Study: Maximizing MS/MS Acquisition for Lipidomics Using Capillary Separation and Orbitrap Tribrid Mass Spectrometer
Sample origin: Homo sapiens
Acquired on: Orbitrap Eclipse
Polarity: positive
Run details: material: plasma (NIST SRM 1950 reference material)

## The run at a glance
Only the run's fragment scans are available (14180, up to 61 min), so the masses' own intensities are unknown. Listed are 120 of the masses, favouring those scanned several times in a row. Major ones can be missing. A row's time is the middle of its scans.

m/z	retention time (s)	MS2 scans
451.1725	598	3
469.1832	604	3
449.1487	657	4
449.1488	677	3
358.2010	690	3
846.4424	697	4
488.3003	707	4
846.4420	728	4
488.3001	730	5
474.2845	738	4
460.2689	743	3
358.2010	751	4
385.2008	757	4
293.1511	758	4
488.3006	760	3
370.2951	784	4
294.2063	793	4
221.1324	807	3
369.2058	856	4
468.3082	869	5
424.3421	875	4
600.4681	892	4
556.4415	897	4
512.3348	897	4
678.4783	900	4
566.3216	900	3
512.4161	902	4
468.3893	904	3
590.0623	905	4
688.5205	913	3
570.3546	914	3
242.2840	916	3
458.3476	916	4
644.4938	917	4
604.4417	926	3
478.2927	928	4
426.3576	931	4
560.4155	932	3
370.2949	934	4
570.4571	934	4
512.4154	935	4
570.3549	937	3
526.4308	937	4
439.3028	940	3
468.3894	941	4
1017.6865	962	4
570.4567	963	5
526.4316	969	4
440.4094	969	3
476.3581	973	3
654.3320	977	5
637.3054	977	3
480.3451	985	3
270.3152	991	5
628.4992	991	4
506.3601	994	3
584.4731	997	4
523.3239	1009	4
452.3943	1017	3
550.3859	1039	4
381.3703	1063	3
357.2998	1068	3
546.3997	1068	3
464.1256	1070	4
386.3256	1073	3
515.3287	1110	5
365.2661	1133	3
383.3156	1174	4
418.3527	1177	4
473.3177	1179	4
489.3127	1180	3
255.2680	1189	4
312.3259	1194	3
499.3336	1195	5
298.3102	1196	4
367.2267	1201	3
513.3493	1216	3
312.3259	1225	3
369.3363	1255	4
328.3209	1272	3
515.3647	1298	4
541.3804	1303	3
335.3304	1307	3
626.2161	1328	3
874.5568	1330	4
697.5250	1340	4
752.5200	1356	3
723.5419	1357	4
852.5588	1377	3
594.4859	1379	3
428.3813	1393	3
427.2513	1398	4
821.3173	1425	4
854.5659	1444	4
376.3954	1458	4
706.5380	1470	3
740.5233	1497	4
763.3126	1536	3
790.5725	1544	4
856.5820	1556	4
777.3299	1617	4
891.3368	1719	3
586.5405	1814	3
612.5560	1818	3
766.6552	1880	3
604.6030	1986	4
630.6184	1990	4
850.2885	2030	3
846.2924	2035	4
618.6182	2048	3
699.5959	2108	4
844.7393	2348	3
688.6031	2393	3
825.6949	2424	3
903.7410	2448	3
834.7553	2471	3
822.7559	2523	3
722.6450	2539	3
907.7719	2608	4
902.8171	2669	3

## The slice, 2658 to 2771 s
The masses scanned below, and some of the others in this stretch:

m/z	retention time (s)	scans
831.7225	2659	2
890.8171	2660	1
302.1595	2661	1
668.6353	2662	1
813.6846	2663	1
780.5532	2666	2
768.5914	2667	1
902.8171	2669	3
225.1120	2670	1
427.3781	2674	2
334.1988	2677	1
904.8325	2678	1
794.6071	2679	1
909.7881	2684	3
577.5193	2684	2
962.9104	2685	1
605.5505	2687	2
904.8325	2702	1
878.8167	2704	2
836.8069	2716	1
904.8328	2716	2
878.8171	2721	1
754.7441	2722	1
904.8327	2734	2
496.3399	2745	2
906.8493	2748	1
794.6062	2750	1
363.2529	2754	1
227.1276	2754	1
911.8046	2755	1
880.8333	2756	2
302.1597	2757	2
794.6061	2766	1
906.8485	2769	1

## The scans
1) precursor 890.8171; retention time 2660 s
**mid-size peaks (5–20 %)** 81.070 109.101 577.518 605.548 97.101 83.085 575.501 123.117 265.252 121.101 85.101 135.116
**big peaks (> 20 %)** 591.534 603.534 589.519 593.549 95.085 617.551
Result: [M+NH4]+ of TG 53:2, C56H104O6 (rule-based lipid annotation).
Annotated peaks: m/z 605.548 C39H73O4+; m/z 603.534 C39H71O4+; m/z 593.549 C38H73O4+; m/z 591.534 C38H71O4+; m/z 589.519 C38H69O4+; m/z 577.518 C37H69O4+; m/z 575.501 C37H67O4+; m/z 265.252 C18H33O+; m/z 135.116 C10H15+; m/z 123.117 C9H15+; m/z 121.101 C9H13+; m/z 109.101 C8H13+; m/z 97.101 C7H13+; m/z 95.085 C7H11+; m/z 85.101 C6H13+; m/z 83.085 C6H11+; m/z 81.070 C6H9+

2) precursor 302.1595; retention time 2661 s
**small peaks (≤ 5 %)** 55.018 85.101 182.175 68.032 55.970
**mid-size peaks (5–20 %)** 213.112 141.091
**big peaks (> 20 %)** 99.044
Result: Likely formula C14H20O6 ([M+NH4]+, ion C14H24NO6+). (p = 0.97).
Annotated peaks: m/z 213.112 C11H17O4+ (loss of C3H7NO2); m/z 141.091 C8H13O2+; m/z 99.044 C5H7O2+; m/z 55.018 C3H3O+

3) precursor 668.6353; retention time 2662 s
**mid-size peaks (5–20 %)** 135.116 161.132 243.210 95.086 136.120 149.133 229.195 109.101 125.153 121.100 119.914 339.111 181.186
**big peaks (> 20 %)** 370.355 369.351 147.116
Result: [M+NH4]+ of CE 18:1, C45H78O2 (rule-based lipid annotation).
Annotated peaks: m/z 369.351 C27H45+; m/z 243.210 C18H27+; m/z 229.195 C17H25+; m/z 161.132 C12H17+; m/z 149.133 C11H17+; m/z 147.116 C11H15+; m/z 135.116 C10H15+; m/z 121.100 C9H13+; m/z 109.101 C8H13+; m/z 95.086 C7H11+

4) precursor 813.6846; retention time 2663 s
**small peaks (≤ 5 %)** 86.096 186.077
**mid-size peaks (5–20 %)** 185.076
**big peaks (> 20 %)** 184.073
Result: Lipid: SM 42:2;O2 (C47H93N2O6P, [M+H]+).
Annotated peaks: m/z 184.073 C5H15NO4P+; m/z 86.096 C5H12N+

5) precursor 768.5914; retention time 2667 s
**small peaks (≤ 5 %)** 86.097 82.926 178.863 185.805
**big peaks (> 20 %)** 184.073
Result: Level 3: PC O-36:4 | C44H82NO7P | [M+H]+.
Annotated peaks: m/z 184.073 C5H15NO4P+

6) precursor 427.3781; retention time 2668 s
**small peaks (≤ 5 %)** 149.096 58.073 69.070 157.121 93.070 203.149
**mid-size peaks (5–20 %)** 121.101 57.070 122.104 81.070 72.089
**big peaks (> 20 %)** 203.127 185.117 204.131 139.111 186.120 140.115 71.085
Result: Likely formula C26H50O4 ([M+H]+, ion C26H51O4+). (p = 0.99).
Structure candidates for C26H50O4 [M+H]+, most likely first: 0.10 bis (2ethylhexyl) sebacate, CCCCC(CC)COC(=O)CCCCCCCCC(=O)OCC(CC)CCCC; 0.10 Dioctyl sebacate, CCCCCCCCOC(=O)CCCCCCCCC(=O)OCCCCCCCC; 0.03 bis(6-methylheptyl) decanedioate, CC(C)CCCCCOC(=O)CCCCCCCCC(=O)OCCCCCC(C)C; 0.77 something else
Annotated peaks: m/z 203.127 C10H19O4+; m/z 185.117 C10H17O3+; m/z 149.096 C10H13O+; m/z 139.111 C9H15O+; m/z 121.101 C9H13+; m/z 81.070 C6H9+; m/z 71.085 C5H11+; m/z 57.070 C4H9+

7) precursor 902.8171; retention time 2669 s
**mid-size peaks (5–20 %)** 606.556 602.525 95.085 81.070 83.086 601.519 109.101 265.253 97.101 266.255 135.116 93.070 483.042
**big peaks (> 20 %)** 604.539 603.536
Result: triacylglycerol; TG 54:3; C57H104O6; [M+NH4]+.
Annotated peaks: m/z 604.539 C39H72O4+•; m/z 602.525 C39H70O4+•; m/z 601.519 C39H69O4+; m/z 135.116 C10H15+; m/z 109.101 C8H13+; m/z 97.101 C7H13+; m/z 95.085 C7H11+; m/z 93.070 C7H9+; m/z 83.086 C6H11+; m/z 81.070 C6H9+

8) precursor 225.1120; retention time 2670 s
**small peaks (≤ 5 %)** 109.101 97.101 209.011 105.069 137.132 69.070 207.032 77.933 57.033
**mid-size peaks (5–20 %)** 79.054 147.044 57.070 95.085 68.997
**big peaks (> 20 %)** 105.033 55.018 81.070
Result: The ion is C12H17O4+. (p = 0.99).
Annotated peaks: m/z 147.044 C9H7O2+; m/z 109.101 C8H13+; m/z 105.033 C7H5O+; m/z 97.101 C7H13+; m/z 95.085 C7H11+; m/z 81.070 C6H9+; m/z 79.054 C6H7+; m/z 68.997 C3HO2+; m/z 57.070 C4H9+; m/z 55.018 C3H3O+

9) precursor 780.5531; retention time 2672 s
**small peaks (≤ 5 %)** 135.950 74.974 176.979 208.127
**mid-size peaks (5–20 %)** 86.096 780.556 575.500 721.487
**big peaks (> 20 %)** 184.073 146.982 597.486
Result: The ion is C42H80NNaO8P+. (p = 0.99).
Annotated peaks: m/z 780.556 precursor; m/z 146.982 C2H5NaO4P+; m/z 86.096 C5H12N+

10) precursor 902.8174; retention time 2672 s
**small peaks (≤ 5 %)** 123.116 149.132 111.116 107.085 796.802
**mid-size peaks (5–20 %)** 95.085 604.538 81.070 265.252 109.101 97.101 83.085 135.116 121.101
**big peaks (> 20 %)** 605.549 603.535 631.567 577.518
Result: Level 3: TG 54:3 | C57H104O6 | [M+NH4]+.
Annotated peaks: m/z 631.567 C41H75O4+; m/z 605.549 C39H73O4+; m/z 603.535 C39H71O4+; m/z 577.518 C37H69O4+; m/z 265.252 C18H33O+; m/z 149.132 C11H17+; m/z 135.116 C10H15+; m/z 123.116 C9H15+; m/z 121.101 C9H13+; m/z 109.101 C8H13+; m/z 97.101 C7H13+; m/z 95.085 C7H11+; m/z 83.085 C6H11+; m/z 81.070 C6H9+

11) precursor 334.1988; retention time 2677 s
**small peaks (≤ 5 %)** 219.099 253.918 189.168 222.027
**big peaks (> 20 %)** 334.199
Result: Tentative composition C17H29NNaO4+. Another ion of the same compound would help confirm this.

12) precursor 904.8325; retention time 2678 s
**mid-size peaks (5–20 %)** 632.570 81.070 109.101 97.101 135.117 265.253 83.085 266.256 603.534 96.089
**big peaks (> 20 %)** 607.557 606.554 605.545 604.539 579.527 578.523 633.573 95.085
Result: [M+NH4]+ of TG 54:2, C57H106O6 (rule-based lipid annotation). Sum composition; the individual chains are not resolved.
Annotated peaks: m/z 632.570 C41H76O4+•; m/z 604.539 C39H72O4+•; m/z 603.534 C39H71O4+; m/z 265.253 C18H33O+; m/z 135.117 C10H15+; m/z 109.101 C8H13+; m/z 97.101 C7H13+; m/z 95.085 C7H11+; m/z 83.085 C6H11+; m/z 81.070 C6H9+

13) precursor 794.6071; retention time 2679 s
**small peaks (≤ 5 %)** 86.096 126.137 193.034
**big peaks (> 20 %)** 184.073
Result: Likely formula C46H84NO7P ([M+H]+, ion C46H85NO7P+). (p = 0.89).
Annotated peaks: m/z 184.073 C5H15NO4P+; m/z 86.096 C5H12N+

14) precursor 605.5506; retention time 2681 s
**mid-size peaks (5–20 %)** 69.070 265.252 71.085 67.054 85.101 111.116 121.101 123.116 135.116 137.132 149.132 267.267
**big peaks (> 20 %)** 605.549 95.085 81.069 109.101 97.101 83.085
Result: The ion is C39H73O4+. (p = 0.99). Likely class: Glycerolipids.
Annotated peaks: m/z 605.549 precursor; m/z 267.267 C18H35O+; m/z 265.252 C18H33O+; m/z 149.132 C11H17+; m/z 137.132 C10H17+; m/z 135.116 C10H15+; m/z 123.116 C9H15+; m/z 121.101 C9H13+; m/z 111.116 C8H15+; m/z 109.101 C8H13+; m/z 97.101 C7H13+; m/z 95.085 C7H11+; m/z 85.101 C6H13+; m/z 83.085 C6H11+; m/z 81.069 C6H9+; m/z 71.085 C5H11+; m/z 69.070 C5H9+; m/z 67.054 C5H7+

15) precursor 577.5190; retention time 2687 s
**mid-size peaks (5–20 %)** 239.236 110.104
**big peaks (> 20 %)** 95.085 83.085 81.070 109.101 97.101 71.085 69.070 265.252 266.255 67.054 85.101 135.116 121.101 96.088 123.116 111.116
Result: Likely formula C37H70O5 ([M+H-H2O]+, ion C37H69O4+). (p = 0.93). Likely class: Glycerolipids.
Annotated peaks: m/z 265.252 C18H33O+; m/z 239.236 C16H31O+; m/z 135.116 C10H15+; m/z 123.116 C9H15+; m/z 121.101 C9H13+; m/z 111.116 C8H15+; m/z 109.101 C8H13+; m/z 97.101 C7H13+; m/z 95.085 C7H11+; m/z 85.101 C6H13+; m/z 83.085 C6H11+; m/z 81.070 C6H9+; m/z 71.085 C5H11+; m/z 69.070 C5H9+; m/z 67.054 C5H7+

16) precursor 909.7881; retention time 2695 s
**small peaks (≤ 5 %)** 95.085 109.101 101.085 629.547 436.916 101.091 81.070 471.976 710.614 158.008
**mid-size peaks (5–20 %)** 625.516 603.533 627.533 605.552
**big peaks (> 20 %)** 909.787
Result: Likely formula C57H106O6 ([M+Na]+, ion C57H106NaO6+). (p = 0.90).
Annotated peaks: m/z 909.787 precursor; m/z 710.614 C45H83NaO4+•; m/z 627.533 C41H71O4+; m/z 625.516 C39H70NaO4+; m/z 603.533 C39H71O4+; m/z 109.101 C8H13+; m/z 95.085 C7H11+; m/z 81.070 C6H9+

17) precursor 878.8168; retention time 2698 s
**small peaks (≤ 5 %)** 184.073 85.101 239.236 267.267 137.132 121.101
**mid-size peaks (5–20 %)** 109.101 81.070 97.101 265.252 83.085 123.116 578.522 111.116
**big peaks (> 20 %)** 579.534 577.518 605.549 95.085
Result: Level 3: TG 52:1 | C55H104O6 | [M+NH4]+. Sum composition; the individual chains are not resolved.
Annotated peaks: m/z 605.549 C39H73O4+; m/z 579.534 C37H71O4+; m/z 577.518 C37H69O4+; m/z 265.252 C18H33O+; m/z 239.236 C16H31O+; m/z 123.116 C9H15+; m/z 111.116 C8H15+; m/z 109.101 C8H13+; m/z 97.101 C7H13+; m/z 95.085 C7H11+; m/z 85.101 C6H13+; m/z 83.085 C6H11+; m/z 81.070 C6H9+

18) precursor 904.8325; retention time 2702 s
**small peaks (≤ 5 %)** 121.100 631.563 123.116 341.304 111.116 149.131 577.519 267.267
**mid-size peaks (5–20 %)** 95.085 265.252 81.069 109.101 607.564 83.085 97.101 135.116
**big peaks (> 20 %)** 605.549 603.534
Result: Level 3: TG 54:2 | C57H106O6 | [M+NH4]+. Only the total of carbons and double bonds is known.
Annotated peaks: m/z 607.564 C39H75O4+; m/z 605.549 C39H73O4+; m/z 603.534 C39H71O4+; m/z 265.252 C18H33O+; m/z 135.116 C10H15+; m/z 121.100 C9H13+; m/z 109.101 C8H13+; m/z 97.101 C7H13+; m/z 95.085 C7H11+; m/z 83.085 C6H11+; m/z 81.069 C6H9+

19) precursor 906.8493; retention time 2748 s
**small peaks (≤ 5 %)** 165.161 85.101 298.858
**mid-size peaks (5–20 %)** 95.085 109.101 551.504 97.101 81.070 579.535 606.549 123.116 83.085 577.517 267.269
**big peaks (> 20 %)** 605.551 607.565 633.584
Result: Level 3: TG 54:1 | C57H108O6 | [M+NH4]+. Only the total of carbons and double bonds is known.
Annotated peaks: m/z 607.565 C39H75O4+; m/z 605.551 C39H73O4+; m/z 579.535 C37H71O4+; m/z 577.517 C37H69O4+; m/z 123.116 C9H15+; m/z 109.101 C8H13+; m/z 97.101 C7H13+; m/z 95.085 C7H11+; m/z 85.101 C6H13+; m/z 83.085 C6H11+; m/z 81.070 C6H9+

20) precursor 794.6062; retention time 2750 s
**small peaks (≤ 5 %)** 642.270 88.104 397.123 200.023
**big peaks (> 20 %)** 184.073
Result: [M+H]+ of PC O-38:5, C46H84NO7P (rule-based lipid annotation). Only the total of carbons and double bonds is known.
Annotated peaks: m/z 184.073 C5H15NO4P+

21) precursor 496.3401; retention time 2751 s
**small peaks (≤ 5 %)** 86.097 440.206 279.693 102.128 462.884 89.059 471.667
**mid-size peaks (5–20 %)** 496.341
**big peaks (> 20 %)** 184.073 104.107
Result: Level 3: LPC 16:0 | C24H50NO7P | [M+H]+. The spectrum gives chain length, not branching or attachment site.
Annotated peaks: m/z 496.341 precursor; m/z 184.073 C5H15NO4P+; m/z 104.107 C5H14NO+; m/z 86.097 C5H12N+

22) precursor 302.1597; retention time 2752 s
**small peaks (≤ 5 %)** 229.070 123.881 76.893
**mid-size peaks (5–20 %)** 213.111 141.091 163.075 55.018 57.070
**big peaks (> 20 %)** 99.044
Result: The ion is C14H24NO6+. (p = 0.99).
Annotated peaks: m/z 229.070 C10H13O6+ (loss of C4H11N); m/z 213.111 C11H17O4+ (loss of C3H7NO2); m/z 163.075 C10H11O2+; m/z 141.091 C8H13O2+; m/z 99.044 C5H7O2+; m/z 57.070 C4H9+; m/z 55.018 C3H3O+

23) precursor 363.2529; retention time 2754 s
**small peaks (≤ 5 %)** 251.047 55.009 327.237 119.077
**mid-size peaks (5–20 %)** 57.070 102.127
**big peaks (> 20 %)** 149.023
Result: Likely formula C22H34O4 ([M+H]+, ion C22H35O4+). (p = 0.92).
Annotated peaks: m/z 149.023 C8H5O3+; m/z 57.070 C4H9+

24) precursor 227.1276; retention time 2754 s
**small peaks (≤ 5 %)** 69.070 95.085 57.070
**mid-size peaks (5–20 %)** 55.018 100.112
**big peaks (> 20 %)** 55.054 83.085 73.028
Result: The ion is C12H19O4+. (p = 1.00).
Annotated peaks: m/z 83.085 C6H11+; m/z 73.028 C3H5O2+; m/z 55.054 C4H7+; m/z 55.018 C3H3O+

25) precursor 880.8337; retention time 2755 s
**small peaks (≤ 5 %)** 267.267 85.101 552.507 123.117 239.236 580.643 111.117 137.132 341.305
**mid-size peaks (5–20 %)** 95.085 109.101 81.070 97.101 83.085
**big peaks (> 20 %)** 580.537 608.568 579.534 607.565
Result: [M+NH4]+ of TG 52:0, C55H106O6 (rule-based lipid annotation).
Annotated peaks: m/z 607.565 C39H75O4+; m/z 579.534 C37H71O4+; m/z 267.267 C18H35O+; m/z 239.236 C16H31O+; m/z 123.117 C9H15+; m/z 109.101 C8H13+; m/z 97.101 C7H13+; m/z 95.085 C7H11+; m/z 85.101 C6H13+; m/z 83.085 C6H11+; m/z 81.070 C6H9+

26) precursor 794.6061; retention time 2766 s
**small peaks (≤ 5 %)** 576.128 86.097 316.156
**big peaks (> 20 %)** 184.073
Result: Likely formula C46H84NO7P ([M+H]+, ion C46H85NO7P+). (p = 0.91).
Annotated peaks: m/z 184.073 C5H15NO4P+

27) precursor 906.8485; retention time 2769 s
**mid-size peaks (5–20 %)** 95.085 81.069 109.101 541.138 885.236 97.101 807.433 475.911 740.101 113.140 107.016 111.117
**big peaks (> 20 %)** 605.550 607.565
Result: Lipid: TG 54:1 (C57H108O6, [M+NH4]+).
Annotated peaks: m/z 607.565 C39H75O4+; m/z 605.550 C39H73O4+; m/z 111.117 C8H15+; m/z 109.101 C8H13+; m/z 97.101 C7H13+; m/z 95.085 C7H11+; m/z 81.069 C6H9+

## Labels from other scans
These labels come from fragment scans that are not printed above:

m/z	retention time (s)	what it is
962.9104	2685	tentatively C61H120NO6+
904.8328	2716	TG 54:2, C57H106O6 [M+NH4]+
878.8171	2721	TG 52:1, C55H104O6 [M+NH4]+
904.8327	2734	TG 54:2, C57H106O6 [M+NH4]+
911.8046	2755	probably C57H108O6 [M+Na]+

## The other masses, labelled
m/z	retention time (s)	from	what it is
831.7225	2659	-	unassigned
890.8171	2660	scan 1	TG 53:2, C56H104O6 [M+NH4]+
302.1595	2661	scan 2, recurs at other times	probably C14H20O6 [M+NH4]+ (perhaps background, or a peak's tail)
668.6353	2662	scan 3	CE 18:1, C45H78O2 [M+NH4]+
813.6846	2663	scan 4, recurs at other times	SM 42:2;O2, C47H93N2O6P [M+H]+ (perhaps background, or a peak's tail)
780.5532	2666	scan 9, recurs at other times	C42H80NNaO8P+ (perhaps background, or a peak's tail)
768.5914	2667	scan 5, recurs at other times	PC O-36:4, C44H82NO7P [M+H]+ (perhaps background, or a peak's tail)
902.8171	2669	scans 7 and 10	TG 54:3, C57H104O6 [M+NH4]+
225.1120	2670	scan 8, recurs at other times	C12H17O4+ (perhaps background, or a peak's tail)
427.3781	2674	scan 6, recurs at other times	probably C26H50O4 [M+H]+ (perhaps background, or a peak's tail)
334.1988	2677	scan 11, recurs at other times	tentatively C17H29NNaO4+ (perhaps background, or a peak's tail)
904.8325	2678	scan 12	TG 54:2, C57H106O6 [M+NH4]+
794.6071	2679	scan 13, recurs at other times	probably C46H84NO7P [M+H]+ (perhaps background, or a peak's tail)
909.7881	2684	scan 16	probably C57H106O6 [M+Na]+
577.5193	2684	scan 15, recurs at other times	probably C37H70O5 [M+H-H2O]+ (perhaps background, or a peak's tail)
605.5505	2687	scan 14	C39H73O4+
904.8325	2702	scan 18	TG 54:2, C57H106O6 [M+NH4]+
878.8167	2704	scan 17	TG 52:1, C55H104O6 [M+NH4]+
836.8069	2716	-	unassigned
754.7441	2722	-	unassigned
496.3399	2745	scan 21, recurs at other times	LPC 16:0, C24H50NO7P [M+H]+ (perhaps background, or a peak's tail)
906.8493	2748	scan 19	TG 54:1, C57H108O6 [M+NH4]+
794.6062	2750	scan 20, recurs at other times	PC O-38:5, C46H84NO7P [M+H]+ (perhaps background, or a peak's tail)
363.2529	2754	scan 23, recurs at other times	probably C22H34O4 [M+H]+ (perhaps background, or a peak's tail)
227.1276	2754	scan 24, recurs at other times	C12H19O4+ (perhaps background, or a peak's tail)
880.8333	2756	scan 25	TG 52:0, C55H106O6 [M+NH4]+
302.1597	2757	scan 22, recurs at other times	C14H24NO6+ (perhaps background, or a peak's tail)
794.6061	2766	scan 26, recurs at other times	probably C46H84NO7P [M+H]+ (perhaps background, or a peak's tail)
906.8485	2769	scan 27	TG 54:1, C57H108O6 [M+NH4]+